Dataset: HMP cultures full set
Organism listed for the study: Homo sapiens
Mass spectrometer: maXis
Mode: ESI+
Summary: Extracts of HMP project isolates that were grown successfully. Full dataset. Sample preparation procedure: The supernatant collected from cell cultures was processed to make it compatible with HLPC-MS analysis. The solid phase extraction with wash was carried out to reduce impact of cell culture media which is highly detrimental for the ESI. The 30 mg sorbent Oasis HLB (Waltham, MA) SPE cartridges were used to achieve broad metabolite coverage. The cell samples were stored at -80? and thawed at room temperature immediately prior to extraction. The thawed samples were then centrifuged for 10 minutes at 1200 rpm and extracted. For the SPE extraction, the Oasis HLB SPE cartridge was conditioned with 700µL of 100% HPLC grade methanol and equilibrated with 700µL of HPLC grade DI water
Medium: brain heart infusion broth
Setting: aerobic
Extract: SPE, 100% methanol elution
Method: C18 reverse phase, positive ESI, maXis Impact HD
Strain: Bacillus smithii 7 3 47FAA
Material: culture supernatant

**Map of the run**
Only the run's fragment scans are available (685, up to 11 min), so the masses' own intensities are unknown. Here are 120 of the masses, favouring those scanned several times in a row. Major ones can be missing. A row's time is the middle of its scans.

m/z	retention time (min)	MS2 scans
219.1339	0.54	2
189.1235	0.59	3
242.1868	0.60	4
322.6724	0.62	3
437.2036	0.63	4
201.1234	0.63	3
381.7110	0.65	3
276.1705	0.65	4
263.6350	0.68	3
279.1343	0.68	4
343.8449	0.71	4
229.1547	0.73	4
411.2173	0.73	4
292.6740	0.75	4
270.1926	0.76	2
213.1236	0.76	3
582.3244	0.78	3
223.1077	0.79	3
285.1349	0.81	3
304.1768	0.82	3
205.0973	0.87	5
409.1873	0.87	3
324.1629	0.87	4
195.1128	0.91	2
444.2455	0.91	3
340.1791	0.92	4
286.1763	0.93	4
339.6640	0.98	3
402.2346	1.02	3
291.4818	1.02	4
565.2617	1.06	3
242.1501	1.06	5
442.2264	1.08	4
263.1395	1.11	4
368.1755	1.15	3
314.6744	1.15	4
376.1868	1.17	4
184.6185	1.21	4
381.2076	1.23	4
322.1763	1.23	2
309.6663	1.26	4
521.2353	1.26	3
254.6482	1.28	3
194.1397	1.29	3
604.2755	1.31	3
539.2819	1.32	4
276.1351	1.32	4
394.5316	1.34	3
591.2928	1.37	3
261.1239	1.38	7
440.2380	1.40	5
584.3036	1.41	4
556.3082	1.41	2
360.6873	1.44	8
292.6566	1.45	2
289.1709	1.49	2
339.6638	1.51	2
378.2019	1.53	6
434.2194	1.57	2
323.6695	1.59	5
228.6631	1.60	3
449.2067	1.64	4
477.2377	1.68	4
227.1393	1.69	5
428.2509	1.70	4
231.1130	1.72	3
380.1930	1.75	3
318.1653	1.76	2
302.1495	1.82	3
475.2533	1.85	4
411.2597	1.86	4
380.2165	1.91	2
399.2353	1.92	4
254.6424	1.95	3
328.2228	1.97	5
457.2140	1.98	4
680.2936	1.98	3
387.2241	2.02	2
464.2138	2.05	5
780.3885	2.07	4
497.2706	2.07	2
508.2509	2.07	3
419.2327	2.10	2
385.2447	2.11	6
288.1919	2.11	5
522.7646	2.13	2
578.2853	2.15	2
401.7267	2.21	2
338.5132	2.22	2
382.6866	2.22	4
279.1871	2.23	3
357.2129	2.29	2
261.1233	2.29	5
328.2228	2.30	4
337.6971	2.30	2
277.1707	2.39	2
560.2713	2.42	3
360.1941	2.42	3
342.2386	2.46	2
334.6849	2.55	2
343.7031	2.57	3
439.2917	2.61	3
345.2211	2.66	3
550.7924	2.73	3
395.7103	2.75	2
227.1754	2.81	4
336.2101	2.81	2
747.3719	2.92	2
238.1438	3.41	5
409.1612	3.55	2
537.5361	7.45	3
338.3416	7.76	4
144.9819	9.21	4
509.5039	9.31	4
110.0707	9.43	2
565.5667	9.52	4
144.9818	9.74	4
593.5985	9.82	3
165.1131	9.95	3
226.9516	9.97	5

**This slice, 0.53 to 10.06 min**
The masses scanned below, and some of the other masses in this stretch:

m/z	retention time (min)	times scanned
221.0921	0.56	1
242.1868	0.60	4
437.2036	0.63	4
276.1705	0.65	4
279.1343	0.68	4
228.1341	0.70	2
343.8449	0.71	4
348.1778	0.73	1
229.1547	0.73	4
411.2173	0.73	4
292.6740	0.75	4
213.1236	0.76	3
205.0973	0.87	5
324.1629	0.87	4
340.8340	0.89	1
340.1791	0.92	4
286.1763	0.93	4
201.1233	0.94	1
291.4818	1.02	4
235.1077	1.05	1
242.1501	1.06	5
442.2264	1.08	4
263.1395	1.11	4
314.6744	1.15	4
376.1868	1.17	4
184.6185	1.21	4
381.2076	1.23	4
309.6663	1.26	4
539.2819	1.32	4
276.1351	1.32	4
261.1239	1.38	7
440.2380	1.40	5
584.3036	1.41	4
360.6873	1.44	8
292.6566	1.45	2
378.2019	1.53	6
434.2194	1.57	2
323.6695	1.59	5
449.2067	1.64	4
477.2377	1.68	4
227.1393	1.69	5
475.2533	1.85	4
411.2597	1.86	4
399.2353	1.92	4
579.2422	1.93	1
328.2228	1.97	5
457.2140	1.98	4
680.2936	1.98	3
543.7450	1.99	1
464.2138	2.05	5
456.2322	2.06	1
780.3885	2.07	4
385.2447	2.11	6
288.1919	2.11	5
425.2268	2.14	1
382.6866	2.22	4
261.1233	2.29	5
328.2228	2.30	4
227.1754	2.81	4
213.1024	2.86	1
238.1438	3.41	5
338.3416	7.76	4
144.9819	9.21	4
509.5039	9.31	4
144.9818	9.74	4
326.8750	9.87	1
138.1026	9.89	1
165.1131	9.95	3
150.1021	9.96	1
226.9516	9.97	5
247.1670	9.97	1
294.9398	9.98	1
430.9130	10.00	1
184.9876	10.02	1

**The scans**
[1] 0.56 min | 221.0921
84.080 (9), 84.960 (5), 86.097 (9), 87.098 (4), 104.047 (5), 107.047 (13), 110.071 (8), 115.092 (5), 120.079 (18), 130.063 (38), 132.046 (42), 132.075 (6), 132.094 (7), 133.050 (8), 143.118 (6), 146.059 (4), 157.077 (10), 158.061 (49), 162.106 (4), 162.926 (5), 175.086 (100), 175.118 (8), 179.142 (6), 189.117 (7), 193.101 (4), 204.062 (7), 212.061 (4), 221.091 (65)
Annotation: C11H13N2O3+; most likely C11H12N2O3 as [M+H]+. No structure assigned.
Possible structures for C11H12N2O3 [M+H]+ (probability): Oxindolylalanine, NC(CC1C(=O)Nc2ccccc21)C(=O)O: 0.52; 2-(3-amino-2-oxo-3,4-dihydro-1H-quinolin-4-yl)acetic acid, NC1C(=O)Nc2ccccc2C1CC(=O)O: 0.04; none of these: 0.44
Fragment ions: 84.080 = C5H10N+; 146.059 = C9H8NO+; 157.077 = C10H9N2+; 158.061 = C10H8NO+; 175.086 = C10H11N2O+; 221.091 = C11H13N2O3+ precursor

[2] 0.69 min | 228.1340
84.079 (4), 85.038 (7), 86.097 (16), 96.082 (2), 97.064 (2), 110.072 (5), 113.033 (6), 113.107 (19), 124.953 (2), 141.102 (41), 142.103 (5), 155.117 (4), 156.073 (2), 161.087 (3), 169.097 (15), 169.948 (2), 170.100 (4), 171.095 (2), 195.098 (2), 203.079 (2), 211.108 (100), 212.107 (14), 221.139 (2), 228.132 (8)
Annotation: C10H18N3O3+; most likely C10H17N3O3 as [M+H]+. No structure assigned.
Possible structures for C10H17N3O3 [M+H]+ (probability): Cordycedipeptide A, CCC(C)C1NC(=O)C(CC(N)=O)NC1=O: 0.39; CC(C)CC1NC(=O)C(CC(N)=O)NC1=O: 0.20; none of these: 0.41
Fragment ions: 86.097 = C5H12N+; 110.072 = C5H8N3+; 113.033 = C4H5N2O2+; 113.107 = C6H13N2+; 141.102 = C7H13N2O+; 169.097 = C8H13N2O2+; 211.108 = C10H15N2O3+; 228.132 = C10H18N3O3+ precursor

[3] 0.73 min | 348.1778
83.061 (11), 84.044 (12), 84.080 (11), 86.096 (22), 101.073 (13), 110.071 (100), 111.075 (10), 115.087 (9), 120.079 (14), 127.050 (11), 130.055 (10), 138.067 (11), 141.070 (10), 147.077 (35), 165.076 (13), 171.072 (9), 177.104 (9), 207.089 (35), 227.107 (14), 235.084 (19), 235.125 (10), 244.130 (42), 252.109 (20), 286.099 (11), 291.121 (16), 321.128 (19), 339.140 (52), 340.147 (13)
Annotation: Low-mass fragments fit 141.070 C11H9+, 115.087 C5H11N2O+, 86.096 C5H12N+, 84.080 C5H10N+, 84.044 C4H6NO+, 83.061 C4H7N2+. Often a marker: 86.096 (leucine or isoleucine immonium); isomers are possible. No formula scored well. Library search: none.

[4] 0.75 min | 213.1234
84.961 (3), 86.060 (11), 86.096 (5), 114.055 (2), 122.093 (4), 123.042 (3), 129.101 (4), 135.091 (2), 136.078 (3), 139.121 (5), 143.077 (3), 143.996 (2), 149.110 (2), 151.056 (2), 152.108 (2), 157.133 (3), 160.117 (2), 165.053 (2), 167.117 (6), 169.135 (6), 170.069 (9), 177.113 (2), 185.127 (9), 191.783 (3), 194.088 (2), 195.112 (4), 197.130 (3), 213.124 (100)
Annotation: C10H17N2O3+; most likely C10H16N2O3 as [M+H]+. No structure assigned.
Possible structures for C10H16N2O3 [M+H]+ (probability): CC(C)C1NC(=O)C2CC(O)CN2C1=O: 0.44; CC(C)C1NC(=O)C2C(O)CCN2C1=O: 0.19; CC(C)C1N=C(O)C2CCC(O)N2C1=O (in silico): 0.03; none of these: 0.34
Fragment ions: 86.060 = C4H8NO+; 86.096 = C5H12N+; 114.055 = C5H8NO2+; 129.101 = C6H13N2O+; 135.091 = C8H11N2+; 139.121 = C8H15N2+; 157.133 = C8H17N2O+; 167.117 = C9H15N2O+; 170.069 = C7H10N2O3+•; 185.127 = C9H17N2O2+; 195.112 = C10H15N2O2+; 213.124 = C10H17N2O3+ precursor

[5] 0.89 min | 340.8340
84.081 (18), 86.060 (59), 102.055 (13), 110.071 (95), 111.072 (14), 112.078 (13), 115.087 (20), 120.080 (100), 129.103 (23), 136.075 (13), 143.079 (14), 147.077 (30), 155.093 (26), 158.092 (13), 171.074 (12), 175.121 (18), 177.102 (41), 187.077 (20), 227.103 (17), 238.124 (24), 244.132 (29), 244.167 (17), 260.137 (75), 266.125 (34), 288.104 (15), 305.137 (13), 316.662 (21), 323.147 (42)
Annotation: Low-mass fragments fit 129.103 C6H13N2O+, 115.087 C5H11N2O+, 102.055 C4H8NO2+, 86.060 C4H8NO+, 84.081 C5H10N+. Often a marker: 84.081 (lysine or pipecolate immonium); isomers are possible. No formula scored well. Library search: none.

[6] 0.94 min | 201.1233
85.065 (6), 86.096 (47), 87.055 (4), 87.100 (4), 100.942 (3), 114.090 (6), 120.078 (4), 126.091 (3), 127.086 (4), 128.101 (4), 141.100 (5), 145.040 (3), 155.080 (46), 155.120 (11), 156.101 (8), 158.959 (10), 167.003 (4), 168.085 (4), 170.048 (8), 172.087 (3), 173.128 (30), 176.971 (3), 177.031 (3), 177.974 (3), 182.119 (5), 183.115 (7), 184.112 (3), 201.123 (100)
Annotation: C9H17N2O3+; most likely C9H16N2O3 as [M+H]+. No structure assigned. Likely class: Carboxylic acids and derivatives.
Possible structures for C9H16N2O3 [M+H]+ (probability): CC(C)CC1N=C(O)C(CO)N=C1O: 0.32; Cyclo-(Ile-Ser), CCC(C)C1NC(=O)C(CO)NC1=O: 0.15; 1,3-diethyl-6-(hydroxymethyl)piperazine-2,5-dione, CCC1NC(=O)C(CO)N(CC)C1=O: 0.06; none of these: 0.47
Fragment ions: 85.065 = C5H9O+; 86.096 = C5H12N+; 87.055 = C3H7N2O+; 114.090 = C6H12NO+; 126.091 = C7H12NO+; 127.086 = C6H11N2O+; 155.080 = C7H11N2O2+; 156.101 = C8H14NO2+; 173.128 = C8H17N2O2+; 201.123 = C9H17N2O3+ precursor

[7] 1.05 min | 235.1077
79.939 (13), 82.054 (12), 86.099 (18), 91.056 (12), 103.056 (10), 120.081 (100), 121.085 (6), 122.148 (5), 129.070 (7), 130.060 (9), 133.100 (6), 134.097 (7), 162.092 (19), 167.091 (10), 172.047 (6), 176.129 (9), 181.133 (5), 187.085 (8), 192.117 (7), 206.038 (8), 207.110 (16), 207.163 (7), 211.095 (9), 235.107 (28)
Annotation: C12H15N2O3+; most likely C12H14N2O3 as [M+H]+. No structure assigned. Likely class: Carboxylic acids and derivatives.
Fragment ions: 129.070 = C10H9+; 133.100 = C10H13+; 162.092 = C10H12NO+; 187.085 = C11H11N2O+; 235.107 = C12H15N2O3+ precursor

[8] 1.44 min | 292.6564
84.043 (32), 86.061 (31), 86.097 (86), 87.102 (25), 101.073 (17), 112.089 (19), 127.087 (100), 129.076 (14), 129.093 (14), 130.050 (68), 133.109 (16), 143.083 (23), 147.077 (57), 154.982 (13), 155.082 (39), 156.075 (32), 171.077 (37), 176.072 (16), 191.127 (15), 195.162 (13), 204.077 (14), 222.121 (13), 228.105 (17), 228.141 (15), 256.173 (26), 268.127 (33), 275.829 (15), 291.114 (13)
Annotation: Low-mass fragments fit 86.097 C5H12N+, 86.061 C4H8NO+. Often a marker: 86.097 (leucine or isoleucine immonium); isomers are possible. No formula scored well. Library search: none.

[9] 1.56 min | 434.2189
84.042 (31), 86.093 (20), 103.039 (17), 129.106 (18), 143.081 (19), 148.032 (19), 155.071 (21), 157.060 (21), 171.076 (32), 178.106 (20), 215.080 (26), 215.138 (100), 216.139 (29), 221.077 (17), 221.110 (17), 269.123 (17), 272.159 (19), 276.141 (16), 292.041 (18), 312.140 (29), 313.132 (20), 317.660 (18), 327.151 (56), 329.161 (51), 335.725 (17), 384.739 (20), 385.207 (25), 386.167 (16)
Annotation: Low-mass fragments fit 103.039 C4H7O3+. No formula scored well. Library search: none.

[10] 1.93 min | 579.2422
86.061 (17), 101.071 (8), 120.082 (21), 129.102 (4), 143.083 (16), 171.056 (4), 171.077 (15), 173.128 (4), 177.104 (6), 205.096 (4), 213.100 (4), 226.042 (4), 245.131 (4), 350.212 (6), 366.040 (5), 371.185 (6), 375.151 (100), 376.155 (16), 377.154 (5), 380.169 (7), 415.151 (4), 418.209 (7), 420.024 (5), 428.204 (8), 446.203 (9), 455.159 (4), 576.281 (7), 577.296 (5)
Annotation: C25H35N6O10+; most likely C25H34N6O10 as [M+H]+. No structure assigned. Likely class: Carboxylic acids and derivatives.
Possible structures for C25H34N6O10 [M+H]+ (probability): CC(NC(=O)CNC(=O)C1CC(O)CN1C(=O)C(Cc1ccccc1)NC(=O)CN)C(=O)NC(CC(=O)O)C(=O)O (in silico): 0.22; none of these: 0.78
Fragment ions: 101.071 = C4H9N2O+; 129.102 = C6H13N2O+; 171.056 = C10H7N2O+; 171.077 = C10H9N3+•; 205.096 = C11H13N2O2+

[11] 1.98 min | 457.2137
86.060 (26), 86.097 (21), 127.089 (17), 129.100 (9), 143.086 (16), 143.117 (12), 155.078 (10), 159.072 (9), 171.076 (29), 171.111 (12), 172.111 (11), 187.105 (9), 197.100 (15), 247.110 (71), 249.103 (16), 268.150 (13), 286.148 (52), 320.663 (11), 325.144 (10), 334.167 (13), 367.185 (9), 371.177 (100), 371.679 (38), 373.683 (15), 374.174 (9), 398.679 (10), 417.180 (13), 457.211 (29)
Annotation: Low-mass fragments fit 172.111 C12H14N+, 143.086 C11H11+, 86.097 C5H12N+, 86.060 C4H8NO+. Often a marker: 86.097 (leucine or isoleucine immonium); isomers are possible. No formula scored well. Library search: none.

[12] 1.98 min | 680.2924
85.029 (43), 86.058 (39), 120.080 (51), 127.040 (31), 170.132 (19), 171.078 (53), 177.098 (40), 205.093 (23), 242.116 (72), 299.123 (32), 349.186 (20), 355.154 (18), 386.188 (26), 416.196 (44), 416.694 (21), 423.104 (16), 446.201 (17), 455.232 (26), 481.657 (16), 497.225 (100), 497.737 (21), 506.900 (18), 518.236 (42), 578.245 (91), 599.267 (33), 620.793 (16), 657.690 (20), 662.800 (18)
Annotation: Precursor loses C6H10O5 to 518.236. Low-mass fragments fit 85.029 C4H5O2+. No formula scored well. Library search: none.

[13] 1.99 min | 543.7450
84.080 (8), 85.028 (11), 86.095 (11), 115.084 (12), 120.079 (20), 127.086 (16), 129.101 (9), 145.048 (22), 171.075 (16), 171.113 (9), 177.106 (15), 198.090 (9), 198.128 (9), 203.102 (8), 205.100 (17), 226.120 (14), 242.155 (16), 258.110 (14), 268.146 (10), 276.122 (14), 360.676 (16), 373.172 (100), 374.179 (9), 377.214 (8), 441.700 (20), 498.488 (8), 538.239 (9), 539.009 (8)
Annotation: Low-mass fragments fit 85.028 C4H5O2+, 84.080 C5H10N+. No formula scored well. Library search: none.

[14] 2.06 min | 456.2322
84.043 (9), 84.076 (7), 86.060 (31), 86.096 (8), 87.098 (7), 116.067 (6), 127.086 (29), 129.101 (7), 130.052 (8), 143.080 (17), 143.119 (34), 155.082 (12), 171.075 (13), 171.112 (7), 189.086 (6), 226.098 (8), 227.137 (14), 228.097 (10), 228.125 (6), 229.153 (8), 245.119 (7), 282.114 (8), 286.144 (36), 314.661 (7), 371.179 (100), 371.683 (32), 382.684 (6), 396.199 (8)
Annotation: Low-mass fragments fit 143.119 C7H15N2O+, 86.096 C5H12N+, 86.060 C4H8NO+. Candidate ion formulas, none certain: C25H34N3O3S+, score 0.21. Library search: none.

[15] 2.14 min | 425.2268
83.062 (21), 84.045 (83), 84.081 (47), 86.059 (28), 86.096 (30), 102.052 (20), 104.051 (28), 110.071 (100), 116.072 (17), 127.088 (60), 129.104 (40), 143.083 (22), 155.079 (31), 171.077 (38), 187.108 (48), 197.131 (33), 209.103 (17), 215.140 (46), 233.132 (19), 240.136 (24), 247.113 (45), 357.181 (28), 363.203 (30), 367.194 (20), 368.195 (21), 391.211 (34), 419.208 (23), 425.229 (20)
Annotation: Low-mass fragments fit 127.088 C6H11N2O+, 86.096 C5H12N+, 86.059 C4H8NO+, 84.081 C5H10N+, 84.045 C4H6NO+. Often a marker: 86.096 (leucine or isoleucine immonium), 84.081 (lysine or pipecolate immonium), 84.045 (glutamate or glutamine fragment); isomers are possible. No formula scored well. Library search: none.

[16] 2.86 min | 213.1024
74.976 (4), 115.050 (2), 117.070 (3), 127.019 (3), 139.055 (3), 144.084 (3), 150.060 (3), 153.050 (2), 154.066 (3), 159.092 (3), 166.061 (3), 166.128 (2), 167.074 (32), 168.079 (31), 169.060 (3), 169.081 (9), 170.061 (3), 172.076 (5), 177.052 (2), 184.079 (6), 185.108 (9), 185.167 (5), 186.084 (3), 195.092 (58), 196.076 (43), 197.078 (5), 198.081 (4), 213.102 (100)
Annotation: C13H13N2O+; most likely C13H12N2O as [M+H]+. No structure assigned.
Possible structures for C13H12N2O [M+H]+ (probability): 2-(1H-indol-3-yl)-2,3-dihydro-1H-pyridin-4-one, O=C1C=CNC(c2c[nH]c3ccccc23)C1: 0.06; 1-(4,9-dihydro-3H-pyrido[3,4-b]indol-1-yl)ethanone, CC(=O)C1=NCCc2c1[nH]c1ccccc21: 0.04; none of these: 0.90
Fragment ions: 117.070 = C9H9+; 154.066 = C11H8N+; 159.092 = C10H11N2+; 168.079 = C12H10N+; 170.061 = C11H8NO+; 172.076 = C11H10NO+; 185.108 = C12H13N2+; 195.092 = C13H11N2+; 196.076 = C13H10NO+; 213.102 = C13H13N2O+ precursor

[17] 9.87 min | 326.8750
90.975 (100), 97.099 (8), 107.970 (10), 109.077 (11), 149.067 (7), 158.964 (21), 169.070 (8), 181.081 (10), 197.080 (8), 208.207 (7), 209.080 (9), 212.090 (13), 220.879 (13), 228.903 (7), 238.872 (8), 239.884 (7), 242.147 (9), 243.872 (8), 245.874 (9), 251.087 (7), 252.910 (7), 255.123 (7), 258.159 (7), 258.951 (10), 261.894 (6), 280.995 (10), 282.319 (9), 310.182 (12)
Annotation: Reads as salt cluster ion (C2H4O4Cl2F3Na3K+). This scan alone may not settle the call.

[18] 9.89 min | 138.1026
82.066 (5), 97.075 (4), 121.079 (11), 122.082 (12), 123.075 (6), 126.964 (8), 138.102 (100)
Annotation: Ion formula C7H12N3+; adduct and structure open. This scan alone may not settle the call.

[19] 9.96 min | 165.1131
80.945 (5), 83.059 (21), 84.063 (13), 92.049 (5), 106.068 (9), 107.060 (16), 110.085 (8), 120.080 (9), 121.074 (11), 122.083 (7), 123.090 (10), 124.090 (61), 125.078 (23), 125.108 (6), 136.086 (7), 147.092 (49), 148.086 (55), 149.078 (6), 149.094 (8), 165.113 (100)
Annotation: Ion formula C8H13N4+; adduct and structure open. This scan alone may not settle the call.

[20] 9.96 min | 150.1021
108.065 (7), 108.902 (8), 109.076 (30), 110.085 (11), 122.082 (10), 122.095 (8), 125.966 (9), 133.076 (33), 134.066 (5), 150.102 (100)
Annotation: Ion formula C8H12N3+; adduct and structure open. This scan alone may not settle the call.
Fragment ions: 109.076 = C6H9N2+; 133.076 = C8H9N2+; 150.102 = C8H12N3+ precursor

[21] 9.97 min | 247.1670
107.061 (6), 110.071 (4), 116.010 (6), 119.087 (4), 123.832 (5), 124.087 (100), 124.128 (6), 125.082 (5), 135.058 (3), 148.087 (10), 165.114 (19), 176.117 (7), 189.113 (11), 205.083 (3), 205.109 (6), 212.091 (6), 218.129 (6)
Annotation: Tentative composition C12H19N6+.
Fragment ions: 107.061 = C6H7N2+; 110.071 = C5H8N3+; 124.087 = C6H10N3+; 125.082 = C5H9N4+; 148.087 = C8H10N3+; 165.114 = C8H13N4+; 176.117 = C10H14N3+; 189.113 = C10H13N4+

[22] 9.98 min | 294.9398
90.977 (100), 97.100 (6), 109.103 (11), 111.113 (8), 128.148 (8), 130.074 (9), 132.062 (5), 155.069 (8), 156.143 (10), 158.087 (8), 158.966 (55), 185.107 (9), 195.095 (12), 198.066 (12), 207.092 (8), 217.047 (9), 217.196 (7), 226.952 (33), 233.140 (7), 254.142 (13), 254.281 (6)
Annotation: Likely salt cluster ion.

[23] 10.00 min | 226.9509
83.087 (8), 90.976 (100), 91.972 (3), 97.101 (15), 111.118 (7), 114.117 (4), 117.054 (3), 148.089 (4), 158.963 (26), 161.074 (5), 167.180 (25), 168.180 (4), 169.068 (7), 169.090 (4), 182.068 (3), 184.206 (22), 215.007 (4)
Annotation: Likely salt cluster ion.

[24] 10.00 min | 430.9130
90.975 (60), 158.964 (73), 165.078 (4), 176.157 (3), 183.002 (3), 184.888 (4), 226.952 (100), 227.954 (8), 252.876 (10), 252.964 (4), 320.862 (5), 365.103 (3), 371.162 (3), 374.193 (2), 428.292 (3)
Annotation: Likely salt cluster ion.

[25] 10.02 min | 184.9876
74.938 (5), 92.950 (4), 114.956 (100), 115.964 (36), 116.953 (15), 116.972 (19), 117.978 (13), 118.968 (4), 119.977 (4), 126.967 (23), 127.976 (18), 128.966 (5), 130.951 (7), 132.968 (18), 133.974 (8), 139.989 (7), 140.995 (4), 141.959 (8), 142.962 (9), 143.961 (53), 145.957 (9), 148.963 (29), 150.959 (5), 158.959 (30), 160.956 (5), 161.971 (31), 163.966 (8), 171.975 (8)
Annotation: Likely inorganic or metal-containing ion.

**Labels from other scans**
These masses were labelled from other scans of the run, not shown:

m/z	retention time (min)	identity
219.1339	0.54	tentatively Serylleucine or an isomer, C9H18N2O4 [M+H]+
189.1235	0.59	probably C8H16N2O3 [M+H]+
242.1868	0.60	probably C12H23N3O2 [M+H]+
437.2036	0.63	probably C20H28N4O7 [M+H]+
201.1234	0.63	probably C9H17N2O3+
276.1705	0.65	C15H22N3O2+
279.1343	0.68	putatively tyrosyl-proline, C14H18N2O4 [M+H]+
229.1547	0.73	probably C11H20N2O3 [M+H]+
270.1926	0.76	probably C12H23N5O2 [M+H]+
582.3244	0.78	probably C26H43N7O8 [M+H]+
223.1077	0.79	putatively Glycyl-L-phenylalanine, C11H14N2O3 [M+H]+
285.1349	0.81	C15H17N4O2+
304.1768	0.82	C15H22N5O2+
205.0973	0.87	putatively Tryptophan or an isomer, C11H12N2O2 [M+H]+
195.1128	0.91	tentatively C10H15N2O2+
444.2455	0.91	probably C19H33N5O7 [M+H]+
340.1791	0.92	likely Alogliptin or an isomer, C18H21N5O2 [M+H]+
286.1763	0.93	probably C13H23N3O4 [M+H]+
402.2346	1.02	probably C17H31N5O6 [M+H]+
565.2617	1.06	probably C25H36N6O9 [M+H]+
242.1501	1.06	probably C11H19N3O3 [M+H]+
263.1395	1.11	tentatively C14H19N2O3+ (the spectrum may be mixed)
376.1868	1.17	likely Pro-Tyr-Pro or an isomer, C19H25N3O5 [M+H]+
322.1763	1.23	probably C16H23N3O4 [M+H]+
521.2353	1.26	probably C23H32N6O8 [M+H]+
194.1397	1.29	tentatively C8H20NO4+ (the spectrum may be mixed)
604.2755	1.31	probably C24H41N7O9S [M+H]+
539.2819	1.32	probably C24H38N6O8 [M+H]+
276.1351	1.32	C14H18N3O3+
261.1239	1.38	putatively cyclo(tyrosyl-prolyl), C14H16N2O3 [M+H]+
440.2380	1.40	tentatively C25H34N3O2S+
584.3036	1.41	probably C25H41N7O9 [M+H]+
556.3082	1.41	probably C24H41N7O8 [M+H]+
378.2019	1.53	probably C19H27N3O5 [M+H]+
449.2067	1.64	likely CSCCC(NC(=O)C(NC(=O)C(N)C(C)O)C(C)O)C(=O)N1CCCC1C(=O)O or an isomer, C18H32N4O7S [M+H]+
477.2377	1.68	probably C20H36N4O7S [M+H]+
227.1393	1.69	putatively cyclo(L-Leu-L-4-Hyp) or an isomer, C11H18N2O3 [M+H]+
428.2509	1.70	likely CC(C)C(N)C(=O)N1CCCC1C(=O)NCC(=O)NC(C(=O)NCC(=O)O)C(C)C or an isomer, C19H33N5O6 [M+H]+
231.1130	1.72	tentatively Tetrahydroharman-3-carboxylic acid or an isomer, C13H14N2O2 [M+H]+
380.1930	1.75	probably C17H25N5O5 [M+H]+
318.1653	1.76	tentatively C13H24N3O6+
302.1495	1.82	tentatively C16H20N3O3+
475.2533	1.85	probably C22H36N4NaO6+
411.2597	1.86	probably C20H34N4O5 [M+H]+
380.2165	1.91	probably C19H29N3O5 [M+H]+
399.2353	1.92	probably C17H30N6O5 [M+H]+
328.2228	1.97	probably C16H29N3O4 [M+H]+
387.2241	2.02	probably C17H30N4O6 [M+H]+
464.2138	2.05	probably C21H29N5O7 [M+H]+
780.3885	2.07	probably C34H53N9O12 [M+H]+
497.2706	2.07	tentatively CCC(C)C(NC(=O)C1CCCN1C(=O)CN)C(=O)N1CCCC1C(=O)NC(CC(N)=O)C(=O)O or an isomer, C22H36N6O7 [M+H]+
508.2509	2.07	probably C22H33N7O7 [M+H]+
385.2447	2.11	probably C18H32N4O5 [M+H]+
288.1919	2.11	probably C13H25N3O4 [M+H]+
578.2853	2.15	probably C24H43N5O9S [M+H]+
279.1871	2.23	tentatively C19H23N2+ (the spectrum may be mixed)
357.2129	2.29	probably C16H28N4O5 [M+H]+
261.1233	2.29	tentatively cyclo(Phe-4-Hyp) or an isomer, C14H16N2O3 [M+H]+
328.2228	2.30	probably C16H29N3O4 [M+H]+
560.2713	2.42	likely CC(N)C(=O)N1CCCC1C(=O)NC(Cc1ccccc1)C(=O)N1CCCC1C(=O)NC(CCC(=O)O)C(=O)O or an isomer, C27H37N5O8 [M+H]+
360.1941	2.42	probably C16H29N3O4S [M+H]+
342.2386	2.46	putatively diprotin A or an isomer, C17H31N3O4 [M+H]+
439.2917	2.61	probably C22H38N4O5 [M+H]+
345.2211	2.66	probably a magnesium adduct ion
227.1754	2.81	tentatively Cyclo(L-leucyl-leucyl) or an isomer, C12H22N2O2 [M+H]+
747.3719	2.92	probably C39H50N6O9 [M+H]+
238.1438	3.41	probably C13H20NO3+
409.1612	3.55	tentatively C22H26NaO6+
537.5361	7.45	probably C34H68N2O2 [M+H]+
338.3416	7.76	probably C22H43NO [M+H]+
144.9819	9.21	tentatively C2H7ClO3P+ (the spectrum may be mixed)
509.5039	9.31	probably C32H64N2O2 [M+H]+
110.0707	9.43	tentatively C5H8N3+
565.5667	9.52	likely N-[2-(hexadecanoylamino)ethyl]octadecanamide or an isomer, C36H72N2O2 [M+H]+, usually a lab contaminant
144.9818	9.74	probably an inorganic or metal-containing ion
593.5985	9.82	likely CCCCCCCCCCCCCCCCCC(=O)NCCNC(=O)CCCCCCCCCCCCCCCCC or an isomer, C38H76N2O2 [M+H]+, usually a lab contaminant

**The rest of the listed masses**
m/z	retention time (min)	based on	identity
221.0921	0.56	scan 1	probably C11H12N2O3 [M+H]+
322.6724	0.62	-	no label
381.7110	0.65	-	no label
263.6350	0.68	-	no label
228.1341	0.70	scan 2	probably C10H17N3O3 [M+H]+
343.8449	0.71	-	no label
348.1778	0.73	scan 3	no label
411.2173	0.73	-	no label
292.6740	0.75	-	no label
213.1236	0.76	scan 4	probably C10H16N2O3 [M+H]+
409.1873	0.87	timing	probably [2M+H]+ of the molecule that gives 205.0973 (putatively Tryptophan or an isomer)
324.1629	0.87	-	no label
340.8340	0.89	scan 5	no label
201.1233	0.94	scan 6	probably C9H16N2O3 [M+H]+
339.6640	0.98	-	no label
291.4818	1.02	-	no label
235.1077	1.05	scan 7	probably C12H14N2O3 [M+H]+
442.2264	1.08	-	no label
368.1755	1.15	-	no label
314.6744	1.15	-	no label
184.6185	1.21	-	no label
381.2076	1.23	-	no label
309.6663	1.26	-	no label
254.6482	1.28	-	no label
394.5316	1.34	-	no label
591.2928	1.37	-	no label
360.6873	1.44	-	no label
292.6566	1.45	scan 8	no label
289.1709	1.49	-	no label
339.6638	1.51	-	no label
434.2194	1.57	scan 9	no label
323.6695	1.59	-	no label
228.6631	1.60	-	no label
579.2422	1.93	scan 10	probably C25H34N6O10 [M+H]+
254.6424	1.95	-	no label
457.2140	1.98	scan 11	no label
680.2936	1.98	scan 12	no label
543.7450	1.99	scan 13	no label
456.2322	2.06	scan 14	no label
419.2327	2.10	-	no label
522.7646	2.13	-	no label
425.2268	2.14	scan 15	no label
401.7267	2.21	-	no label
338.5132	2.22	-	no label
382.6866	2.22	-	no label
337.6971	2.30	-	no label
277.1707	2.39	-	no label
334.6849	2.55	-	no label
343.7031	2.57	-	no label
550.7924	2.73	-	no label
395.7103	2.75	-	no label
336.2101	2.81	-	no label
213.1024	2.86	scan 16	probably C13H12N2O [M+H]+
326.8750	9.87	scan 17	probably a salt cluster ion
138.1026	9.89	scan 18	probably C7H12N3+
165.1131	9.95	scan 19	probably C8H13N4+
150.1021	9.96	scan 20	probably C8H12N3+
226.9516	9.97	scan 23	probably a salt cluster ion
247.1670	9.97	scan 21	tentatively C12H19N6+
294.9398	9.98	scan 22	probably a salt cluster ion
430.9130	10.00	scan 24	probably a salt cluster ion
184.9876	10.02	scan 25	probably an inorganic or metal-containing ion

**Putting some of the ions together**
- At 0.87 min, 2 masses probably come from one molecule, putatively Tryptophan or an isomer (C11H12N2O2): 205.0973 [M+H]+ and 409.1873 [2M+H]+.